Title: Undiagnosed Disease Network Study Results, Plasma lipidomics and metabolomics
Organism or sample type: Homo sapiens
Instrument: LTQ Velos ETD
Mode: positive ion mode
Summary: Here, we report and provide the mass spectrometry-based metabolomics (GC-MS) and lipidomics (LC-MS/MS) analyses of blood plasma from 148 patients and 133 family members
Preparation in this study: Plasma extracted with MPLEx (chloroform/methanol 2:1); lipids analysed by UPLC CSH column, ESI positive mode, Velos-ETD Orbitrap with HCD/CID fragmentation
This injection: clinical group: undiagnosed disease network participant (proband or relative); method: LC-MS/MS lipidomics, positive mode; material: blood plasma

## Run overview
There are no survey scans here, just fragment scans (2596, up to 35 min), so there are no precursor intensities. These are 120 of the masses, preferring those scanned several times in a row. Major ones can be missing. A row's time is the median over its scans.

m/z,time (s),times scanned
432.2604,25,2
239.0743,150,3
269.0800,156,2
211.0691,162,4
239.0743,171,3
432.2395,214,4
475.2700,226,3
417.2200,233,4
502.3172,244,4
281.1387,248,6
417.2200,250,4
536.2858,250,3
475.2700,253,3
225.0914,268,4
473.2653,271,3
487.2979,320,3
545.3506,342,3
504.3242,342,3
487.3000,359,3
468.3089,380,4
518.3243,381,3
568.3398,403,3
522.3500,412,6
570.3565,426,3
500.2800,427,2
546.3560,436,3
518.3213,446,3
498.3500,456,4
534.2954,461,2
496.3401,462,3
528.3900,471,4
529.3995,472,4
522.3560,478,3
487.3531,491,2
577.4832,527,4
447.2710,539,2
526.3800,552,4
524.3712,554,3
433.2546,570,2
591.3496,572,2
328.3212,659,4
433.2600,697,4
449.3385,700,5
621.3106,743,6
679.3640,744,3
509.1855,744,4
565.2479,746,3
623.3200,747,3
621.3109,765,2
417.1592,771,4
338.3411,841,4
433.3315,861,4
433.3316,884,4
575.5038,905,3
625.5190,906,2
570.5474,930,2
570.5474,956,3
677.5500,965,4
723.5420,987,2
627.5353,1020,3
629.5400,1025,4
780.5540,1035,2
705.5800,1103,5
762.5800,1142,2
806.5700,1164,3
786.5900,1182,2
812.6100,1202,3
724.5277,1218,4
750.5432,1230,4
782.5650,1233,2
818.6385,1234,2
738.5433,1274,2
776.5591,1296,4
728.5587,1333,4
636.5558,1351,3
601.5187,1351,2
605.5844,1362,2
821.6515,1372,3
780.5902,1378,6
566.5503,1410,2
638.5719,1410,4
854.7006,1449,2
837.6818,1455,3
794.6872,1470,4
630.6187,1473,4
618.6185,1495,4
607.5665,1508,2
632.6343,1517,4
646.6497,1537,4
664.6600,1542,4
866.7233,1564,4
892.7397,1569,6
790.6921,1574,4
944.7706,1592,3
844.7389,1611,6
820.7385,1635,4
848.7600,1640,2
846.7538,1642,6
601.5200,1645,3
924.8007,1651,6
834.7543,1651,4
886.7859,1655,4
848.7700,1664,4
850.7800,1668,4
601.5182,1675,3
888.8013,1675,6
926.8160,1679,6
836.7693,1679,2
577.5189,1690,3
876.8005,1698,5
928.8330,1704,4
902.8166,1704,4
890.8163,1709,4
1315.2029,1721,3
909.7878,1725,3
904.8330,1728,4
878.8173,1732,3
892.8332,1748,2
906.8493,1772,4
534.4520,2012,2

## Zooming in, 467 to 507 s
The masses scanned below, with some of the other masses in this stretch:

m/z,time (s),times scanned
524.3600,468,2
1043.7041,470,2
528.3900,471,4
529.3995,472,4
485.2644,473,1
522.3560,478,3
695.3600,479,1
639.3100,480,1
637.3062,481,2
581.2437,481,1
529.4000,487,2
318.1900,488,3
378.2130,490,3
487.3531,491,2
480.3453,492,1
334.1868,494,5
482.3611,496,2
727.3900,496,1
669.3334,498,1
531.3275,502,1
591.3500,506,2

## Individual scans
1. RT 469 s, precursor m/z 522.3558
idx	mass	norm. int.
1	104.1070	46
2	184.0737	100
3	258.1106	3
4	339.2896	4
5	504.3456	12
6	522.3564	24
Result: [M+H]+ of LPC 18:1, C26H52NO7P (rule-based lipid annotation). Double-bond position and branching are not determined.
Peak assignments: 522.3564: C26H53NO7P+ precursor; 504.3456: C26H51NO6P+; 184.0737: C5H15NO4P+; 104.1070: C5H14NO+

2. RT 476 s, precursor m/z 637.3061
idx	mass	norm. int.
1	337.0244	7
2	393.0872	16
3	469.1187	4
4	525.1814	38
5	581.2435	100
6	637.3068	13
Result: Ion formula probably C33H51O8P2+. This ion alone may not settle the call. Estimated probability 0.58.
Peak assignments: 637.3068: C33H51O8P2+ precursor; 581.2435: C29H43O8P2+; 525.1814: C25H35O8P2+; 469.1187: C21H27O8P2+; 393.0872: C15H23O8P2+; 337.0244: C11H15O8P2+

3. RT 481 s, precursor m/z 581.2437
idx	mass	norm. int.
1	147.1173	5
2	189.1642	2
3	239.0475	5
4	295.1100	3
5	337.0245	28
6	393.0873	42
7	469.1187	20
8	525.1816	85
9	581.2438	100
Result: Neutral losses: C4H8 to 525.1816. Small ions: 147.1173 C11H15+.

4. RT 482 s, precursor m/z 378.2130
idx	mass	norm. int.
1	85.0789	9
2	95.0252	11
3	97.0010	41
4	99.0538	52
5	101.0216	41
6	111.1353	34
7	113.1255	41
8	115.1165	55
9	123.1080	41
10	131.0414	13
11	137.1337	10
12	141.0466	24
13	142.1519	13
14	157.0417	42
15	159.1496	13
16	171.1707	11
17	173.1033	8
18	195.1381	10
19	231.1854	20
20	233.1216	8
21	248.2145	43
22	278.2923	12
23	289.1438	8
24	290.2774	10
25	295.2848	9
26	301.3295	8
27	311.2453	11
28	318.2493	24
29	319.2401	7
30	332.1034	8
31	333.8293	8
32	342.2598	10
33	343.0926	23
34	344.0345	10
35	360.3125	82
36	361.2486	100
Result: Ion formula probably C17H32NO8+. This scan alone may not settle the call.

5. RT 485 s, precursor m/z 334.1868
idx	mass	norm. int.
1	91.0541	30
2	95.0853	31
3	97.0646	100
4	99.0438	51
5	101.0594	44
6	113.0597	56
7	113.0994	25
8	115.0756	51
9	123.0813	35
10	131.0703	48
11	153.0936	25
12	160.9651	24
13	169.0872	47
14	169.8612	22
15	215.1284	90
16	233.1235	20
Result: Likely formula C15H24O7 ([M+NH4]+, ion C15H28NO7+). This scan alone may not settle the call. Estimated probability 0.71.
Peak assignments: 215.1284: C11H19O4+; 131.0703: C6H11O3+; 123.0813: C8H11O+; 115.0756: C6H11O2+; 113.0597: C6H9O2+; 101.0594: C5H9O2+; 99.0438: C5H7O2+; 97.0646: C6H9O+; 95.0853: C7H11+; 91.0541: C7H7+

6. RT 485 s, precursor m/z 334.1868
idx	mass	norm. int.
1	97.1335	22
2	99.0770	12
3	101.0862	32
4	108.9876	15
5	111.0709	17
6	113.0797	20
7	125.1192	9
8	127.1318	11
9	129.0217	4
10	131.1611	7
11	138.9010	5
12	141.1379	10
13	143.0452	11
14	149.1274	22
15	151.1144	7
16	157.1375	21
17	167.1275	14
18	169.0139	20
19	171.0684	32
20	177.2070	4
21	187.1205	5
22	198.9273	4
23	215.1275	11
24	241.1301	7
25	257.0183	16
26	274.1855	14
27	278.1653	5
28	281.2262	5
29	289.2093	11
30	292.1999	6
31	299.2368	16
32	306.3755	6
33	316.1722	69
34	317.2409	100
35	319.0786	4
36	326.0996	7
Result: Ion formula probably C15H28NO7+. This scan alone may not settle the call.

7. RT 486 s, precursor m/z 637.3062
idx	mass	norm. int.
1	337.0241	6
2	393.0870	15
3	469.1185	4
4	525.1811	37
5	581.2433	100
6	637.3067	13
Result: Ion formula probably C33H51O8P2+. This ion alone may not settle the call. Estimated probability 0.69.
Peak assignments: 637.3067: C33H51O8P2+ precursor; 581.2433: C29H43O8P2+; 525.1811: C25H35O8P2+; 469.1185: C21H27O8P2+; 393.0870: C15H23O8P2+; 337.0241: C11H15O8P2+

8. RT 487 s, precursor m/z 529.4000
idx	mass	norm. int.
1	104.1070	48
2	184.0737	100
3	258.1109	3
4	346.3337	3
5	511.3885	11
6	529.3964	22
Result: Neutral losses: H2O to 511.3885. Tentative formulas, best first: C32H53N2O4+, score 0.84; C25H58N2O7P+, score 0.13. If right, neutral C32H52N2O4, [M+H]+. Under C32H53N2O4+: fragment formulas: 511.3885 C32H51N2O3+, 104.1070 C5H14NO+.

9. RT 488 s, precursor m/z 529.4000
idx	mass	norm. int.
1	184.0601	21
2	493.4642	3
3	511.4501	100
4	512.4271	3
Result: Ion formula probably C32H53N2O4+. This scan alone may not settle the call. Much of the strong signal is not assigned to this ion.

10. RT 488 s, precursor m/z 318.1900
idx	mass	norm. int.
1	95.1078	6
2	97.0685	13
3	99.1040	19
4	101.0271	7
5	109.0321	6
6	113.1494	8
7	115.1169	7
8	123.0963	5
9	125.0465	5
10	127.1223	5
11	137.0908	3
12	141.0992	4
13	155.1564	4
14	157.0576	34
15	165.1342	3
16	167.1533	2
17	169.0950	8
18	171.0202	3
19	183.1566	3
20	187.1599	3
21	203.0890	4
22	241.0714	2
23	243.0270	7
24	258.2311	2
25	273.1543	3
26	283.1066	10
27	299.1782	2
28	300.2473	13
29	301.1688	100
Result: Composition C15H28NO6+; not identified further. This scan alone may not settle the call. Much of the strong signal is not assigned to this ion.

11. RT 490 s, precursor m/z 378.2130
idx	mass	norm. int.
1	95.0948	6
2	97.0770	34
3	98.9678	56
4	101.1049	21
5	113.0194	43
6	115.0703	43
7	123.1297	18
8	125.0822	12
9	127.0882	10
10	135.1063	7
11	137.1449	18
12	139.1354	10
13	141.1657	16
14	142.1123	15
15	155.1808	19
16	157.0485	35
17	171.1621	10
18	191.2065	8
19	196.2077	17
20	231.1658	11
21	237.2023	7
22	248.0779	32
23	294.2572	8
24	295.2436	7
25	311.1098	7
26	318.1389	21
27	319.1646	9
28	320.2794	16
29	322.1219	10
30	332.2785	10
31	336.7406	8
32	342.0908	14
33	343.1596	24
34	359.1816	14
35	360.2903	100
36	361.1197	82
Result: Ion formula probably C17H32NO8+. This scan alone may not settle the call.

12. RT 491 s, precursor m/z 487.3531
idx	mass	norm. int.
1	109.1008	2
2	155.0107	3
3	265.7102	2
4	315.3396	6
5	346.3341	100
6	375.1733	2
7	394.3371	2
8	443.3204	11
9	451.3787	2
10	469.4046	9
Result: Ion formula probably C29H47N2O4+. This scan alone may not settle the call. Estimated probability 0.74.
Peak assignments: 346.3341: C23H42N2+•

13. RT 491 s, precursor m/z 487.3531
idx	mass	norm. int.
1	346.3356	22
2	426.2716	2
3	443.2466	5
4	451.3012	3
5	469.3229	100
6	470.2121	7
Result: Ion formula probably C29H47N2O4+. This scan alone may not settle the call.

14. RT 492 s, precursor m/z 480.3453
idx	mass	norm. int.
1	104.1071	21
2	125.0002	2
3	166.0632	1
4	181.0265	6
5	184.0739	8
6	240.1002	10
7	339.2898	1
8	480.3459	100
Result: Likely formula C24H50NO6P ([M+H]+, ion C24H51NO6P+). Estimated probability 0.96.
Peak assignments: 480.3459: C24H51NO6P+ precursor; 339.2898: C21H39O3+; 240.1002: C8H19NO5P+; 184.0739: C5H15NO4P+; 181.0265: C5H10O5P+; 125.0002: C2H6O4P+; 104.1071: C5H14NO+

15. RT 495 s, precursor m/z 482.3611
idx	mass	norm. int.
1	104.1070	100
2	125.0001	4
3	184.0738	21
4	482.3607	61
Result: Probably LPC O-16:0, C24H52NO6P, as [M+H]+. Estimated probability 0.84.
Peak assignments: 482.3607: C24H53NO6P+ precursor; 184.0738: C5H15NO4P+; 125.0001: C2H6O4P+; 104.1070: C5H14NO+

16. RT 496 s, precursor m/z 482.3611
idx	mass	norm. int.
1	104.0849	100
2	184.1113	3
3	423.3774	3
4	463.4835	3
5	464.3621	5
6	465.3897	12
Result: Composition C24H53NO6P+; not identified further. This scan alone may not settle the call.

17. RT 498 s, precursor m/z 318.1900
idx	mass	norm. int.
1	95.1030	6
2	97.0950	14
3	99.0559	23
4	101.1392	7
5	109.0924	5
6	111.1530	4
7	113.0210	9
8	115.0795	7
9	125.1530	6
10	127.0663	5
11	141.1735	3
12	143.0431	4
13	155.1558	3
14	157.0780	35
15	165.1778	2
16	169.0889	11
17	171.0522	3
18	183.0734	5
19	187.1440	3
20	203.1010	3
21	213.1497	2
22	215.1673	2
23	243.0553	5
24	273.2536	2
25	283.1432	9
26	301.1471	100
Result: Ion formula probably C15H28NO6+. This scan alone may not settle the call. Much of the strong signal is not assigned to this ion.

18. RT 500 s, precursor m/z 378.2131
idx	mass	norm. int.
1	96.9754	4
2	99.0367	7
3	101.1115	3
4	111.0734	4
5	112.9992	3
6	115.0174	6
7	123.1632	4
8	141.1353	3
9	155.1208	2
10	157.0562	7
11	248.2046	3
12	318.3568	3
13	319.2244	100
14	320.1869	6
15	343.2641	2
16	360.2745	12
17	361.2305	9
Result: Ion formula probably C17H32NO8+. This scan alone may not settle the call. Much of the strong signal is not assigned to this ion.

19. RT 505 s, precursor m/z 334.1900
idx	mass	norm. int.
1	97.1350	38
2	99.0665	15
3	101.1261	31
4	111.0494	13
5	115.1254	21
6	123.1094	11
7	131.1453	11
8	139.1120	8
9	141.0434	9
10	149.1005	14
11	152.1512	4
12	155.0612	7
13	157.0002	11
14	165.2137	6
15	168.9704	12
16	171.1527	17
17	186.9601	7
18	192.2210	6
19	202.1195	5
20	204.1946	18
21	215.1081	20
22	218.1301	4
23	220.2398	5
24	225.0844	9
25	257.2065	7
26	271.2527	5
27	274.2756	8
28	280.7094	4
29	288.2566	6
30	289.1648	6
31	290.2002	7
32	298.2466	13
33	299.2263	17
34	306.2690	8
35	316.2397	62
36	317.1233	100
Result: Small ions: 139.1120 C9H15O+, 99.0665 C3H7N4+.

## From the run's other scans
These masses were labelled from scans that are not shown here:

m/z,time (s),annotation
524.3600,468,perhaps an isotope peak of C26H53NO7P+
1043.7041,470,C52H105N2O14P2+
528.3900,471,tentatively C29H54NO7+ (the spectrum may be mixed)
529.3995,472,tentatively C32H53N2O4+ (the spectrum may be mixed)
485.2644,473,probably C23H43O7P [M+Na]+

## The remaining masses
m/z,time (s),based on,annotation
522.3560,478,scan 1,"LPC 18:1, C26H52NO7P [M+H]+"
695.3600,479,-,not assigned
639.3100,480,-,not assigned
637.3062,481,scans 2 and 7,tentatively C33H51O8P2+
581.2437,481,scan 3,not assigned
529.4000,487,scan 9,tentatively C32H53N2O4+ (the spectrum may be mixed)
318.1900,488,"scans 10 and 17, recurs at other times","probably C15H28NO6+ (the spectrum may be mixed) (perhaps background, or a peak's tail)"
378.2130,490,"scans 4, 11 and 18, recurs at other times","tentatively C17H32NO8+ (perhaps background, or a peak's tail)"
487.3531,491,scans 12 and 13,tentatively C29H47N2O4+
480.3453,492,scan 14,probably C24H50NO6P [M+H]+
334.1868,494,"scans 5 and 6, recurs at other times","probably C15H24O7 [M+NH4]+ (perhaps background, or a peak's tail)"
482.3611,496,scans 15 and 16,"likely LPC O-16:0, C24H52NO6P [M+H]+"
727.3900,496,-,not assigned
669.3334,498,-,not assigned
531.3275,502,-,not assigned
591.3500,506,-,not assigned